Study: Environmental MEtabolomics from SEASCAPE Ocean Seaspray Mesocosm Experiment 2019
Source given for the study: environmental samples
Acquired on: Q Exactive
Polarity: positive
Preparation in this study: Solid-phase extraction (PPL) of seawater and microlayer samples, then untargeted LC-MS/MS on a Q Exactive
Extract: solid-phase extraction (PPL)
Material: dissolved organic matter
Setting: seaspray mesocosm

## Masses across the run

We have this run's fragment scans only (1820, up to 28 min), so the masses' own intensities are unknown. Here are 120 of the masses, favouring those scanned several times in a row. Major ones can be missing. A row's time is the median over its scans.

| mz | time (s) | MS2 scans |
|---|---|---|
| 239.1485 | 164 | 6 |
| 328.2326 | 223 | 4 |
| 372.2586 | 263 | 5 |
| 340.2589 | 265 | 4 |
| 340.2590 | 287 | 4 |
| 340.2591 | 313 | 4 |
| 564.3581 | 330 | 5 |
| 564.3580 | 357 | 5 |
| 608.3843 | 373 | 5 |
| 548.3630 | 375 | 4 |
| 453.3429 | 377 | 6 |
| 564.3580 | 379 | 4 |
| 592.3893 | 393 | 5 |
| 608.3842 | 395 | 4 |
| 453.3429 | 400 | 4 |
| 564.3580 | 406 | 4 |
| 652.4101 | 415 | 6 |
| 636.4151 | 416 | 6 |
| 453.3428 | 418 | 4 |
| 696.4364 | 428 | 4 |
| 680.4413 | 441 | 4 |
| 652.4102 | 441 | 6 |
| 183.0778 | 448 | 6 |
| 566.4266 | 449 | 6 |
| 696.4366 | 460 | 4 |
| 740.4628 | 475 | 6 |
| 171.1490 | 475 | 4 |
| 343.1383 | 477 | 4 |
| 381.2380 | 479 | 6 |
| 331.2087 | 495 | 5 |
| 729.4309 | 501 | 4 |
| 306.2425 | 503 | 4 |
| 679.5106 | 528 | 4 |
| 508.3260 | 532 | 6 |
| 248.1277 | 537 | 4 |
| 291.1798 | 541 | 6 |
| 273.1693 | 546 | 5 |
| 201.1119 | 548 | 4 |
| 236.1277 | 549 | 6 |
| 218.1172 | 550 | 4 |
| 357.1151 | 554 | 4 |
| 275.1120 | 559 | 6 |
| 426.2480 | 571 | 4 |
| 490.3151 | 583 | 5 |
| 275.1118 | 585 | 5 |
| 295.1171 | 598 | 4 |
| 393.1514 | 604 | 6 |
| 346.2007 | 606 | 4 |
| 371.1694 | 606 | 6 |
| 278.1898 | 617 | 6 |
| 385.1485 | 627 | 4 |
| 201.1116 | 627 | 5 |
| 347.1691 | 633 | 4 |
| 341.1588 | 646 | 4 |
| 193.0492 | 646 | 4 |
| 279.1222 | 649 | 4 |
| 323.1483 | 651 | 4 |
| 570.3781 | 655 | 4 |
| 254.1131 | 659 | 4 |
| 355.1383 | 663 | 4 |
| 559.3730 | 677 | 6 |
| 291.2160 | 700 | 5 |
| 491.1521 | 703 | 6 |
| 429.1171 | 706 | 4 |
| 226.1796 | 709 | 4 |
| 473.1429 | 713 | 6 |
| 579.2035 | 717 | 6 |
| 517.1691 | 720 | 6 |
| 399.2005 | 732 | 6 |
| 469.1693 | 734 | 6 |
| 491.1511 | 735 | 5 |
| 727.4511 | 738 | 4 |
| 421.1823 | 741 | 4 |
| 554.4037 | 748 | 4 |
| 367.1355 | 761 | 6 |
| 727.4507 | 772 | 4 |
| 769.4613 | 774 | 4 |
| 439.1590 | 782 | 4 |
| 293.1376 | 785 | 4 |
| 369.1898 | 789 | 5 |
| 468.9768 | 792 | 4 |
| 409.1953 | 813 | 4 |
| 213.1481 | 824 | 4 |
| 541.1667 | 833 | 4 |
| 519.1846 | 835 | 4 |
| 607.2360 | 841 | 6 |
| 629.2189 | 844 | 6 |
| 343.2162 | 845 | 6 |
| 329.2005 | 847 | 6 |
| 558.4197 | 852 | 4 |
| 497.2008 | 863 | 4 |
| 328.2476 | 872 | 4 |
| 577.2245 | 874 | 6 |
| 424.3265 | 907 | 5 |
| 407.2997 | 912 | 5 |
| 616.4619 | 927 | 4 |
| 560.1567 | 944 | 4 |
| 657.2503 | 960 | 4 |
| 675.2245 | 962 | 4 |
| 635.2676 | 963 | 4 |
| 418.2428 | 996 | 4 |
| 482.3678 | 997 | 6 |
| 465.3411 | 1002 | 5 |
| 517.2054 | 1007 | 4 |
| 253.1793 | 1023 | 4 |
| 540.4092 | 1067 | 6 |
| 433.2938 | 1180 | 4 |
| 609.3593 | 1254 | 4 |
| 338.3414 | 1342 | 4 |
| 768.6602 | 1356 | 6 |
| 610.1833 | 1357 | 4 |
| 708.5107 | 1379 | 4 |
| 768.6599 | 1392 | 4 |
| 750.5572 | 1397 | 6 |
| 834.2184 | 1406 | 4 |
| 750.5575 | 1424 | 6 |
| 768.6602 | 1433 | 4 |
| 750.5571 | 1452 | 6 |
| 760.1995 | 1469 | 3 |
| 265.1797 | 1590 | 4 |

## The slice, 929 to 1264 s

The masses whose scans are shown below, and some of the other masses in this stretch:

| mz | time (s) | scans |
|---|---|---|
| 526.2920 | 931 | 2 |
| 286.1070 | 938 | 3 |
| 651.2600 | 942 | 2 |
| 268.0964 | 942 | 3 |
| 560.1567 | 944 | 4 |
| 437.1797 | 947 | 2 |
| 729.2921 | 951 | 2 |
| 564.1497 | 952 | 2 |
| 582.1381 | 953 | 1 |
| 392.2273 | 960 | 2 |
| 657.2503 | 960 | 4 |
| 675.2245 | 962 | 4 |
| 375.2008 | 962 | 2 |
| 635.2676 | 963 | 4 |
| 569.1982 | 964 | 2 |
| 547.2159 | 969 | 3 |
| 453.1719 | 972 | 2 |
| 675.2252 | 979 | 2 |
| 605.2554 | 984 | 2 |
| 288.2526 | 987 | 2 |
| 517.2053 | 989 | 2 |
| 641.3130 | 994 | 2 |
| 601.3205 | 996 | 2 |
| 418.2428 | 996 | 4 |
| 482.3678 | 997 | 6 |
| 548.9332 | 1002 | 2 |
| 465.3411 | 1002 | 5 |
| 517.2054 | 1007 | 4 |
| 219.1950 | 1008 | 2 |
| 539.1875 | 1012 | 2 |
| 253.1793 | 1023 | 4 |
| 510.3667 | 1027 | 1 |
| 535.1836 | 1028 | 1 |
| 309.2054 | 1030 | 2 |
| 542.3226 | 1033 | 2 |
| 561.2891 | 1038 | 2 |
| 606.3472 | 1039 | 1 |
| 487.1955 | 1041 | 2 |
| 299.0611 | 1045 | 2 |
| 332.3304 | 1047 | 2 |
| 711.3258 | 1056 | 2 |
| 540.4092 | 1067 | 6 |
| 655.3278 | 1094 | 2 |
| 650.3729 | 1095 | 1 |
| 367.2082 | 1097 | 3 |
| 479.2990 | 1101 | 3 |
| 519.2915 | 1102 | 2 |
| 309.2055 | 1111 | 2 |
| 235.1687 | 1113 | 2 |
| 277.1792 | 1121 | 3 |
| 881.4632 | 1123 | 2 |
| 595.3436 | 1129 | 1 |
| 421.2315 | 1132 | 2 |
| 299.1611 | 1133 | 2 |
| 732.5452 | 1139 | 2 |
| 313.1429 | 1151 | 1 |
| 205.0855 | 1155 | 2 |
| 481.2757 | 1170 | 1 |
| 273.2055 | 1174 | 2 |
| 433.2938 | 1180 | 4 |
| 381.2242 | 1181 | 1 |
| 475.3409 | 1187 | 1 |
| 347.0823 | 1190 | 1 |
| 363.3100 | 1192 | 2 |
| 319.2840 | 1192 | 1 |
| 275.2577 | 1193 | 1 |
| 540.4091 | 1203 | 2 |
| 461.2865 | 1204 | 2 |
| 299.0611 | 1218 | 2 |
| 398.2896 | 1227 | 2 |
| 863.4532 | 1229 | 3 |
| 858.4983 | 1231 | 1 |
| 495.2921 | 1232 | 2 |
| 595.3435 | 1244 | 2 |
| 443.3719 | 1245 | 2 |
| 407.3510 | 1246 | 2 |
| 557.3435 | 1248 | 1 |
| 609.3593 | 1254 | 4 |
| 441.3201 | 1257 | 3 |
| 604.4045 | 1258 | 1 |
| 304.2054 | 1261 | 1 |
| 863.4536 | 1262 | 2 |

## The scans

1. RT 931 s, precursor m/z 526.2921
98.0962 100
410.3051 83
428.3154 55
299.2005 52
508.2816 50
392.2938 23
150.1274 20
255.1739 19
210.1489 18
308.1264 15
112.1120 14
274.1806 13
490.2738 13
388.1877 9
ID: Ion C27H45NO7P+, likely [M+H]+ of C27H44NO7P; structure open.
Peaks: 508.2816 = C27H43NO6P+ | 428.3154 = C27H42NO3+ | 388.1877 = C18H31NO6P+ | 299.2005 = C20H27O2+ | 255.1739 = C18H23O+ | 210.1489 = C12H20NO2+ | 150.1274 = C10H16N+ | 112.1120 = C7H14N+ | 98.0962 = C6H12N+

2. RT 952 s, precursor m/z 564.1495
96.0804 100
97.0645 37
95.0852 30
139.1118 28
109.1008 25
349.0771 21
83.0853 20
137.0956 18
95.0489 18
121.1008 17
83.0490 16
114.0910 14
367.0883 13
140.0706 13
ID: Low-mass fragments fit 140.0706 C7H10NO2+, 139.1118 C9H15O+, 137.0956 C9H13O+, 121.1008 C9H13+, 114.0910 C6H12NO+, 109.1008 C8H13+, 97.0645 C6H9O+, 96.0804 C6H10N+, 95.0852 C7H11+, 95.0489 C6H7O+, 83.0853 C6H11+, 83.0490 C5H7O+.

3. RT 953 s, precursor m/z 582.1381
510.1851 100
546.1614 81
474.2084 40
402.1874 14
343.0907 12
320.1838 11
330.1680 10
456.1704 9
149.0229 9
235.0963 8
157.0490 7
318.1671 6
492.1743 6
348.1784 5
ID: Precursor loses HCl to 546.1614. Low-mass fragments fit 157.0490 C7H9O4+.

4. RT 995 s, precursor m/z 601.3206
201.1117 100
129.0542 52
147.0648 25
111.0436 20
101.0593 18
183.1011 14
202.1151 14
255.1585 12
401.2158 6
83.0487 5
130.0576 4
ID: [M+H]+ of C30H48O12, probably (AA-BD)3 cyclic, O=C1CCCCC(=O)OCCCCOC(=O)CCCCC(=O)OCCCCOC(=O)CCCCC(=O)OCCCCO1. Class: Carboxylic acids and derivatives.
Peaks: 401.2158 = C20H33O8+ | 255.1585 = C14H23O4+ | 201.1117 = C10H17O4+ | 183.1011 = C10H15O3+ | 147.0648 = C6H11O4+ | 129.0542 = C6H9O3+ | 111.0436 = C6H7O2+ | 101.0593 = C5H9O2+ | 83.0487 = C5H7O+
Possible structures for C30H48O12 [M+H]+ (probability): (AA-BD)3 cyclic, O=C1CCCCC(=O)OCCCCOC(=O)CCCCC(=O)OCCCCOC(=O)CCCCC(=O)OCCCCO1 0.79 | not listed 0.21

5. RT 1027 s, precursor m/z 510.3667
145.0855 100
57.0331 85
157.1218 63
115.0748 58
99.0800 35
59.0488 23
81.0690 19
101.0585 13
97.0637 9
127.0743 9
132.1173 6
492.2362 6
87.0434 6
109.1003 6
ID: Low-mass fragments fit 157.1218 C9H17O2+, 145.0855 C7H13O3+, 115.0748 C6H11O2+, 99.0800 C6H11O+, 87.0434 C4H7O2+, 59.0488 C3H7O+, 57.0331 C3H5O+.

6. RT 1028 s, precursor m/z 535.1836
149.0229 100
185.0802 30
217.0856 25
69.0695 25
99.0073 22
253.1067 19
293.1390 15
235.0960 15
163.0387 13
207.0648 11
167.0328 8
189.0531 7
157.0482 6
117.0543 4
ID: Low-mass fragments fit 99.0073 C4H3O3+, 69.0695 C5H9+.

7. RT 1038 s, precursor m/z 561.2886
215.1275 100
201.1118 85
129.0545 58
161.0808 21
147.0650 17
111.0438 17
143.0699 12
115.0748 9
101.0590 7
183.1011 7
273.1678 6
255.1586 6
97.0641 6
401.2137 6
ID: Ion C27H45O12+, likely [M+H]+ of C27H44O12; structure open. Class: Carboxylic acids and derivatives.
Peaks: 255.1586 = C14H23O4+ | 215.1275 = C11H19O4+ | 201.1118 = C10H17O4+ | 183.1011 = C10H15O3+ | 161.0808 = C7H13O4+ | 147.0650 = C6H11O4+ | 143.0699 = C7H11O3+ | 129.0545 = C6H9O3+ | 115.0748 = C6H11O2+ | 111.0438 = C6H7O2+ | 101.0590 = C5H9O2+ | 97.0641 = C6H9O+

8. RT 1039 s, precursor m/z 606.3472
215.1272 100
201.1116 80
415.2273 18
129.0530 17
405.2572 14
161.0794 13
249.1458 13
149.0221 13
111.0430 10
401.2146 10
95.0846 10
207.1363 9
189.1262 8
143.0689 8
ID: Tentative composition C29H52NO12+. The call may need more than this one scan.
Peaks: 215.1272 = C11H19O4+ | 201.1116 = C10H17O4+ | 189.1262 = C13H17O+ | 149.0221 = C8H5O3+ | 111.0430 = C6H7O2+ | 95.0846 = C7H11+

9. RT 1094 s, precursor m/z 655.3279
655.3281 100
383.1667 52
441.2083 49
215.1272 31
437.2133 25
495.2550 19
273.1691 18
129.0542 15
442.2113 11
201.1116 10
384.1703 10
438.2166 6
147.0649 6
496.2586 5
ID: Ion C31H52NaO13+, likely [M+Na]+ of C31H52O13; structure open.
Peaks: 655.3281 = precursor | 495.2550 = C24H40NaO9+ | 441.2083 = C20H34NaO9+ | 437.2133 = C21H34NaO8+ | 383.1667 = C17H28NaO8+ | 273.1691 = C14H25O5+ | 215.1272 = C11H19O4+ | 201.1116 = C10H17O4+ | 147.0649 = C6H11O4+ | 129.0542 = C6H9O3+

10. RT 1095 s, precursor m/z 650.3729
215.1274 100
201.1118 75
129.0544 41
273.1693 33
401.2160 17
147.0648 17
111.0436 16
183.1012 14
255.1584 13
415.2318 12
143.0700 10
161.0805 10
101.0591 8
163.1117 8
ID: Appears at about the same time as scan 9, and together they fit one molecule, C31H52O13, as [M+Na]+ there and [M+NH4]+ here. So this ion is probably C31H56NO13+.
Peaks: 415.2318 = C21H35O8+ | 401.2160 = C20H33O8+ | 273.1693 = C14H25O5+ | 255.1584 = C14H23O4+ | 215.1274 = C11H19O4+ | 201.1118 = C10H17O4+ | 183.1012 = C10H15O3+ | 163.1117 = C11H15O+ | 161.0805 = C7H13O4+ | 147.0648 = C6H11O4+ | 143.0700 = C7H11O3+ | 129.0544 = C6H9O3+ | 111.0436 = C6H7O2+ | 101.0591 = C5H9O2+

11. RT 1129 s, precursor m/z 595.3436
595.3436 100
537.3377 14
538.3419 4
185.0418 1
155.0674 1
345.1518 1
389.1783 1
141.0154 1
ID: Ion C30H52NaO10+, likely [M+Na]+ of C30H52O10; structure open.
Peaks: 595.3436 = precursor | 537.3377 = C28H50NaO8+ | 389.1783 = C16H30NaO9+ | 345.1518 = C14H26NaO8+ | 185.0418 = C6H10NaO5+ | 155.0674 = C6H12NaO3+ | 141.0154 = C4H6NaO4+
Possible structures for C30H52O10 [M+Na]+ (probability): CCCCCCCCc1ccc(OCCOCCOCCOCCOCCOCCOCCOCC(=O)O)cc1 0.34 | CC(C)(C)CC(C)(C)c1ccc(OCCOCCOCCOCCOCCOCCOCCOCC(=O)O)cc1 (in silico) 0.10 | not listed 0.56

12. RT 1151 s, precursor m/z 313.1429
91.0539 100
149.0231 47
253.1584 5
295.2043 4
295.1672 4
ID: Ion formula C19H21O4+; adduct and structure open. Class: Benzene and substituted derivatives.
Peaks: 149.0231 = C8H5O3+ | 91.0539 = C7H7+

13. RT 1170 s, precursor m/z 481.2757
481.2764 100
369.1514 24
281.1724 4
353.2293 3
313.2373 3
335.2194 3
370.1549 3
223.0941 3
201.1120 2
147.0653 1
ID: Ion C24H42NaO8+, likely [M+Na]+ of C24H42O8; structure open.
Peaks: 481.2764 = precursor | 369.1514 = C16H26NaO8+ | 353.2293 = C18H34NaO5+ | 335.2194 = C18H32NaO4+ | 313.2373 = C18H33O4+ | 281.1724 = C14H26NaO4+ | 223.0941 = C10H16NaO4+ | 201.1120 = C10H17O4+ | 147.0653 = C6H11O4+

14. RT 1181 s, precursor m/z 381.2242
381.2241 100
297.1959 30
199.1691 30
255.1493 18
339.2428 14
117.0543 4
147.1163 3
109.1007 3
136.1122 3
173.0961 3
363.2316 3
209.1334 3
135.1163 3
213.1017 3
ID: Low-mass fragments fit 147.1163 C11H15+, 136.1122 C9H14N+, 135.1163 C10H15+, 117.0543 C5H9O3+, 109.1007 C8H13+.

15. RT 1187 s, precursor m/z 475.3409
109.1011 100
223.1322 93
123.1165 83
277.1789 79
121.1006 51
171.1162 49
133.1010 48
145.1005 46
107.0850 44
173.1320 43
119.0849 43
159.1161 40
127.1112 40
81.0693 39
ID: Ion formula C29H47O5+; adduct and structure open.
Peaks: 277.1789 = C17H25O3+ | 223.1322 = C13H19O3+ | 173.1320 = C13H17+ | 171.1162 = C13H15+ | 159.1161 = C12H15+ | 145.1005 = C11H13+ | 133.1010 = C10H13+ | 127.1112 = C8H15O+ | 123.1165 = C9H15+ | 121.1006 = C9H13+ | 119.0849 = C9H11+ | 109.1011 = C8H13+ | 107.0850 = C8H11+ | 81.0693 = C6H9+

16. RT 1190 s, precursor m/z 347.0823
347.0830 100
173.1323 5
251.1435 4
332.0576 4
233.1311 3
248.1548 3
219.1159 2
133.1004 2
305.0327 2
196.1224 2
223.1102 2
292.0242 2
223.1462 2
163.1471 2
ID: Low-mass fragments fit 133.1004 C10H13+.

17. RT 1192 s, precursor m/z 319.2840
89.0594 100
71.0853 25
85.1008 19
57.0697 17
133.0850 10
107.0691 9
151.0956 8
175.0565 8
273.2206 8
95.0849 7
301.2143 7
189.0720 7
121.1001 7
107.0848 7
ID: [M+H]+ of C18H38O4; probably Triethylene Glycol Monododecyl Ether, CCCCCCCCCCCCOCCOCCOCCO or a near isomer. Class: Organooxygen compounds.
Peaks: 151.0956 = C6H15O4+ | 121.1001 = C9H13+ | 107.0848 = C8H11+ | 107.0691 = C4H11O3+ | 95.0849 = C7H11+ | 85.1008 = C6H13+ | 71.0853 = C5H11+ | 57.0697 = C4H9+

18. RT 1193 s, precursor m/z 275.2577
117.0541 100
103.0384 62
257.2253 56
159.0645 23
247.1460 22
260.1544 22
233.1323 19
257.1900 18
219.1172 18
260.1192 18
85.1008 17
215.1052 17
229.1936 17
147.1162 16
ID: Ion formula C16H35O3+; adduct and structure open. This scan alone may not settle the call.

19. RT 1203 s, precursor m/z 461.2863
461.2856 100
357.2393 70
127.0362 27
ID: Ion C25H42NaO6+, likely [M+Na]+ of C25H42O6; structure open. Class: Prenol lipids.
Peaks: 461.2856 = precursor | 357.2393 = C21H34NaO3+ | 127.0362 = C4H8NaO3+

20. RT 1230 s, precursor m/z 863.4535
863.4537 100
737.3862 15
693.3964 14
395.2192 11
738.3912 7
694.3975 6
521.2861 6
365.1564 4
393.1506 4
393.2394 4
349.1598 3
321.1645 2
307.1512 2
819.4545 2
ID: Ion C47H68NaO13+, likely [M+Na]+ of C47H68O13; structure open. This ion alone may not settle the call.
Peaks: 863.4537 = precursor | 521.2861 = C30H42NaO6+ | 395.2192 = C23H32NaO4+ | 393.2394 = C24H34NaO3+ | 393.1506 = C18H26NaO8+ | 365.1564 = C17H26NaO7+ | 307.1512 = C15H24NaO5+

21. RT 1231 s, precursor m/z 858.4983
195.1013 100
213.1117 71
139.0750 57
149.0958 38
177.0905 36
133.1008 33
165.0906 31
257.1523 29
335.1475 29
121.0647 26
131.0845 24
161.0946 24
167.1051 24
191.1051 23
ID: Elutes with scan 20, and together they fit one molecule, C47H68O13, as [M+Na]+ there and [M+NH4]+ here. That would make the ion C47H72NO13+.
Peaks: 335.1475 = C18H23O6+ | 257.1523 = C17H21O2+ | 213.1117 = C11H17O4+ | 195.1013 = C11H15O3+ | 177.0905 = C11H13O2+ | 165.0906 = C10H13O2+ | 149.0958 = C10H13O+ | 139.0750 = C8H11O2+ | 133.1008 = C10H13+ | 131.0845 = C10H11+ | 121.0647 = C8H9O+

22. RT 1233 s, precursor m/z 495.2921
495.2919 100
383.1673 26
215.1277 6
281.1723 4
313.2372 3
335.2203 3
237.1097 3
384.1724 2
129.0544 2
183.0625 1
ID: Ion C25H44NaO8+, likely [M+Na]+ of C25H44O8; structure open.
Peaks: 495.2919 = precursor | 383.1673 = C17H28NaO8+ | 335.2203 = C20H31O4+ | 313.2372 = C18H33O4+ | 281.1723 = C14H26NaO4+ | 237.1097 = C11H18NaO4+ | 215.1277 = C11H19O4+ | 183.0625 = C7H12NaO4+ | 129.0544 = C6H9O3+

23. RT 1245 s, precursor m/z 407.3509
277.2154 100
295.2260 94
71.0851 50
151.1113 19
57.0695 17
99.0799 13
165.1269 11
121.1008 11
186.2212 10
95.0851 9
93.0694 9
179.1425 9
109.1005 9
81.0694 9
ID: Tentative composition C26H47O3+.
Peaks: 295.2260 = C18H31O3+ | 277.2154 = C18H29O2+ | 179.1425 = C12H19O+ | 165.1269 = C11H17O+ | 151.1113 = C10H15O+ | 121.1008 = C9H13+ | 109.1005 = C8H13+ | 99.0799 = C6H11O+ | 95.0851 = C7H11+ | 93.0694 = C7H9+ | 81.0694 = C6H9+ | 71.0851 = C5H11+ | 57.0695 = C4H9+

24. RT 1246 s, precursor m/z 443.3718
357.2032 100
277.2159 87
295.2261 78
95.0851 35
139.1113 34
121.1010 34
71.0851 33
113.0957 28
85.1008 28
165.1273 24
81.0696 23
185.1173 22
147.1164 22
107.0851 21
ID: Ion C26H51O5+, likely [M+H]+ of C26H50O5; structure open. Class: Fatty Acyls. This ion alone may not settle the call.
Peaks: 185.1173 = C10H17O3+ | 165.1273 = C11H17O+ | 147.1164 = C11H15+ | 139.1113 = C9H15O+ | 121.1010 = C9H13+ | 113.0957 = C7H13O+ | 107.0851 = C8H11+ | 95.0851 = C7H11+ | 85.1008 = C6H13+ | 81.0696 = C6H9+ | 71.0851 = C5H11+

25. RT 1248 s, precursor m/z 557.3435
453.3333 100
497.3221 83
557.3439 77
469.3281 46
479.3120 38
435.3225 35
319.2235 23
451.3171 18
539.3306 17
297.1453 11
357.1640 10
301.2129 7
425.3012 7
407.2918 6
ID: Ion C31H50NaO7+, likely [M+Na]+ of C31H50O7; structure open.
Peaks: 557.3439 = precursor | 497.3221 = C29H46NaO5+ | 479.3120 = C29H44NaO4+ | 469.3281 = C28H46NaO4+ | 453.3333 = C28H46NaO3+ | 451.3171 = C28H44NaO3+ | 435.3225 = C28H44NaO2+ | 425.3012 = C26H42NaO3+ | 407.2918 = C26H40NaO2+ | 319.2235 = C18H32NaO3+ | 301.2129 = C18H30NaO2+ | 297.1453 = C17H22NaO3+

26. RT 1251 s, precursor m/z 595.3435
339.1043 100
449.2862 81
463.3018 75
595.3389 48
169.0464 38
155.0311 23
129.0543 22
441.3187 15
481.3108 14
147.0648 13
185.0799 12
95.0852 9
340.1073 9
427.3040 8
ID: Precursor loses C5H8O4 to 463.3018, C6H10O4 to 449.2862. Low-mass fragments fit 147.0648 C6H11O4+, 129.0543 C6H9O3+, 95.0852 C7H11+. Formula candidates: C30H52NaO10+, score 0.18.

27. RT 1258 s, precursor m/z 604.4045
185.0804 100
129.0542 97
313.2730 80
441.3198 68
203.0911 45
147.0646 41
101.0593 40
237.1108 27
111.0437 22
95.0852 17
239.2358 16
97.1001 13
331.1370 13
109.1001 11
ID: Tentative composition C31H58NO10+.
Peaks: 441.3198 = C25H45O6+ | 331.1370 = C15H23O8+ | 313.2730 = C19H37O3+ | 239.2358 = C16H31O+ | 237.1108 = C13H17O4+ | 203.0911 = C9H15O5+ | 185.0804 = C9H13O4+ | 147.0646 = C6H11O4+ | 129.0542 = C6H9O3+ | 111.0437 = C6H7O2+ | 109.1001 = C8H13+ | 101.0593 = C5H9O2+ | 97.1001 = C7H13+ | 95.0852 = C7H11+

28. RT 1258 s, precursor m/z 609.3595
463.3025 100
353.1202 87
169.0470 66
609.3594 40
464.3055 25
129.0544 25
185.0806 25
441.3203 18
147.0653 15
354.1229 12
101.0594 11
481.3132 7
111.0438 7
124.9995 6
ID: Tentative composition C31H54NaO10+.
Peaks: 609.3594 = precursor | 463.3025 = C25H44NaO6+ | 441.3203 = C25H45O6+ | 353.1202 = C15H22NaO8+ | 185.0806 = C9H13O4+ | 169.0470 = C6H10NaO4+ | 147.0653 = C6H11O4+ | 129.0544 = C6H9O3+ | 111.0438 = C6H7O2+ | 101.0594 = C5H9O2+

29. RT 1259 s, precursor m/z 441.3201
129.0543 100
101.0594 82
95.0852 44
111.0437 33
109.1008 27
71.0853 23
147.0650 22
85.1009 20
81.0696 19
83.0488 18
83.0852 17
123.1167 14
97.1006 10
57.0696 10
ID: Tentative composition C25H45O6+.
Peaks: 147.0650 = C6H11O4+ | 129.0543 = C6H9O3+ | 123.1167 = C9H15+ | 111.0437 = C6H7O2+ | 109.1008 = C8H13+ | 101.0594 = C5H9O2+ | 97.1006 = C7H13+ | 95.0852 = C7H11+ | 85.1009 = C6H13+ | 83.0852 = C6H11+ | 83.0488 = C5H7O+ | 81.0696 = C6H9+ | 71.0853 = C5H11+ | 57.0696 = C4H9+

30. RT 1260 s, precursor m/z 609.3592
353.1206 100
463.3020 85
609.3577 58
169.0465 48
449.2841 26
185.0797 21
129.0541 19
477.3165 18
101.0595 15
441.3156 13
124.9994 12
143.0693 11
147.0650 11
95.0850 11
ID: Tentative composition C31H54NaO10+.
Peaks: 609.3577 = precursor | 477.3165 = C26H46NaO6+ | 463.3020 = C25H44NaO6+ | 353.1206 = C15H22NaO8+ | 185.0797 = C9H13O4+ | 169.0465 = C6H10NaO4+ | 147.0650 = C6H11O4+ | 143.0693 = C7H11O3+ | 129.0541 = C6H9O3+ | 101.0595 = C5H9O2+ | 95.0850 = C7H11+

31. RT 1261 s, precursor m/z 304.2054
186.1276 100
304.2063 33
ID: Ion formula C22H26N+; adduct and structure open.
Peaks: 304.2063 = precursor | 186.1276 = C13H16N+

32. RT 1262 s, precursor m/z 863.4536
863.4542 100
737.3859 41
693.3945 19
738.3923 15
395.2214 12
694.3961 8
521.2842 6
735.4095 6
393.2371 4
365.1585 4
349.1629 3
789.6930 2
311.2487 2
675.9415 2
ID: Ion C47H68NaO13+, likely [M+Na]+ of C47H68O13; structure open. This ion alone may not settle the call.
Peaks: 863.4542 = precursor | 738.3923 = C40H59NaO11+• | 735.4095 = C43H59O10+ | 693.3945 = C39H58NaO9+ | 395.2214 = C25H31O4+ | 365.1585 = C19H25O7+ | 349.1629 = C19H25O6+

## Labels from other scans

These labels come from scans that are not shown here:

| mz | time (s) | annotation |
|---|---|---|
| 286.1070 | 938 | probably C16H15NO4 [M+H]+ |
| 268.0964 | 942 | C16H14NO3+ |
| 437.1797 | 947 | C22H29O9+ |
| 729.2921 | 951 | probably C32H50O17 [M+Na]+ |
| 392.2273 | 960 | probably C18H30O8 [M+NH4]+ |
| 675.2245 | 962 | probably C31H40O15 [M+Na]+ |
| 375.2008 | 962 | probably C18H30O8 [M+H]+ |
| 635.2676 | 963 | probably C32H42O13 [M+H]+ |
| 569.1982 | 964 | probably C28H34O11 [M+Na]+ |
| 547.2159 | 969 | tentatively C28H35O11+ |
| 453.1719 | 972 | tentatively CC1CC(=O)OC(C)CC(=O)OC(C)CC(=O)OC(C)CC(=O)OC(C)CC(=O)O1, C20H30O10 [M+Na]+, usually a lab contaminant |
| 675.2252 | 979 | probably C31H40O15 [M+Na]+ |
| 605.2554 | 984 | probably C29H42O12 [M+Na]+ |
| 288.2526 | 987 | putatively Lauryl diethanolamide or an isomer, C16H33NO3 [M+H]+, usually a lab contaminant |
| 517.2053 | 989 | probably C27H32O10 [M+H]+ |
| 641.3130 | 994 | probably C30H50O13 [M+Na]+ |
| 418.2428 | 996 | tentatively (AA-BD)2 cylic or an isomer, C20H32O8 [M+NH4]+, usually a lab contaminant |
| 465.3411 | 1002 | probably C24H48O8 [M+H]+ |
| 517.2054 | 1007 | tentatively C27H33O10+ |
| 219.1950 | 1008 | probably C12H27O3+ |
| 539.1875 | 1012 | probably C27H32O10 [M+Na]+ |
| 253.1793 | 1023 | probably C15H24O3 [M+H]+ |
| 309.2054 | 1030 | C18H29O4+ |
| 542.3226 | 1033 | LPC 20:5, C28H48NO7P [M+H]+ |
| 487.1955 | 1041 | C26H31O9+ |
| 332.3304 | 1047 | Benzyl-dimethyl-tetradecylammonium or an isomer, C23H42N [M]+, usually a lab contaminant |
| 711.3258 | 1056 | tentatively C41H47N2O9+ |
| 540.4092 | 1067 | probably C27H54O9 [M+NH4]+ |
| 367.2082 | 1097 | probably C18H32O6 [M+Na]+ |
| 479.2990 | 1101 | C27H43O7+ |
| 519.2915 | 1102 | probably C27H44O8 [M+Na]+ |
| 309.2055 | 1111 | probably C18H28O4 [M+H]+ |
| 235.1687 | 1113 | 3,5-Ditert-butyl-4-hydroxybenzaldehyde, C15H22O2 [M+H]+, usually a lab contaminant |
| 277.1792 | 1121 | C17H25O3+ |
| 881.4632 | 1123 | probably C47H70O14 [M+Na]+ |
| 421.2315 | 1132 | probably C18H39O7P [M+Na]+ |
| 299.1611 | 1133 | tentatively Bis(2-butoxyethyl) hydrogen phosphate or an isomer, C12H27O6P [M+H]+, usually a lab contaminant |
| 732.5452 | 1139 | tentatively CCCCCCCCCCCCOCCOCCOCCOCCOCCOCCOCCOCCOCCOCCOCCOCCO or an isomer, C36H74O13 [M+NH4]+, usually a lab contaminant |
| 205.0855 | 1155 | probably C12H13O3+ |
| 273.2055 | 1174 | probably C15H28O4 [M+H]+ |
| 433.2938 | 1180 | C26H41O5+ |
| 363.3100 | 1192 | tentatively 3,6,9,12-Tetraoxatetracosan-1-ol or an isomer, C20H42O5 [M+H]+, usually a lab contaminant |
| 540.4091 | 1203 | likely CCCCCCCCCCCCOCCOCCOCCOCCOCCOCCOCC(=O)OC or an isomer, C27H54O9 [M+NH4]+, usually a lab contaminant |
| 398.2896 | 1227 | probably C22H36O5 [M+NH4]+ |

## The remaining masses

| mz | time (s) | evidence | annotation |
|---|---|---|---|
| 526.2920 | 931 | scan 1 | probably C27H44NO7P [M+H]+ |
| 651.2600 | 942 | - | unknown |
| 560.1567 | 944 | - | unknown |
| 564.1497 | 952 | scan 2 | unknown |
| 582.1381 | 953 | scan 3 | unknown |
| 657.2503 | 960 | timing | probably [M+Na]+ of the molecule that gives 635.2676 (C32H42O13) |
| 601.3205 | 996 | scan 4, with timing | likely (AA-BD)3 cyclic, C30H48O12 [M+H]+, usually a lab contaminant, though it may just be [M+H-H2O]+ of the molecule that gives 641.3130 (C30H50O13) |
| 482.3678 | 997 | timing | probably [M+NH4]+ of the molecule that gives 465.3411 (C24H48O8) |
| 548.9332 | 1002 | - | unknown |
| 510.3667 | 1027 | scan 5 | unknown |
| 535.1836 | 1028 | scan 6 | unknown |
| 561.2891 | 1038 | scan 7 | probably C27H44O12 [M+H]+ |
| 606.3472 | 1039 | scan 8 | tentatively C29H52NO12+ |
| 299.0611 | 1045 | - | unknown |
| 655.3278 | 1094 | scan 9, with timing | probably [M+Na]+ of the molecule that gives 650.3729 (C31H52O13) |
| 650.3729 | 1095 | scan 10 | probably C31H52O13 [M+NH4]+ |
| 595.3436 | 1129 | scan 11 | probably C30H52O10 [M+Na]+ |
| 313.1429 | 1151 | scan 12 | C19H21O4+ |
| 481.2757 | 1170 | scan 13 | probably C24H42O8 [M+Na]+ |
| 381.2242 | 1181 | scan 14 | unknown |
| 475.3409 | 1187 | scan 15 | C29H47O5+ |
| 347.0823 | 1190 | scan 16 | unknown |
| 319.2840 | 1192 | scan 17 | likely Triethylene Glycol Monododecyl Ether or an isomer, C18H38O4 [M+H]+, usually a lab contaminant |
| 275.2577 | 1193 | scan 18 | probably C16H35O3+ |
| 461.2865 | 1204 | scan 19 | probably C25H42O6 [M+Na]+ |
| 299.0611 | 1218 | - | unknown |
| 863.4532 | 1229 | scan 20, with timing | probably [M+Na]+ of the molecule that gives 858.4983 (C47H68O13) |
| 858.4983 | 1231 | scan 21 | probably C47H68O13 [M+NH4]+ |
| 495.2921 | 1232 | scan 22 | probably C25H44O8 [M+Na]+ |
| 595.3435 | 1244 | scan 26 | unknown |
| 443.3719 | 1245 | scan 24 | probably C26H50O5 [M+H]+ |
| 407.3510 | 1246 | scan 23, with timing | probably [M+H-2H2O]+ of the molecule that gives 443.3719 (C26H50O5) |
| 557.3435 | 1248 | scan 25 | probably C31H50O7 [M+Na]+ |
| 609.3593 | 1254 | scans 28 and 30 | tentatively C31H54NaO10+ |
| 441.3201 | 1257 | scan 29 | tentatively C25H45O6+ |
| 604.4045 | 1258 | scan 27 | tentatively C31H58NO10+ |
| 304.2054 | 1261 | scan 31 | C22H26N+ |
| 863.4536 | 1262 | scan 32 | probably C47H68O13 [M+Na]+ |

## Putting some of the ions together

- At 963 s, 2 masses probably come from one molecule, C32H42O13: 635.2676 [M+H]+ and 657.2503 [M+Na]+.
- At 1002 s, 2 masses probably come from one molecule, C24H48O8: 465.3411 [M+H]+ and 482.3678 [M+NH4]+.
- At 1095 s, 2 masses probably come from one molecule, C31H52O13: 650.3729 [M+NH4]+ and 655.3278 [M+Na]+.
- At 1231 s, 2 masses probably come from one molecule, C47H68O13: 858.4983 [M+NH4]+ and 863.4532 [M+Na]+.
- At 1245 s, 2 masses probably come from one molecule, C26H50O5: 443.3719 [M+H]+ and 407.3510 [M+H-2H2O]+.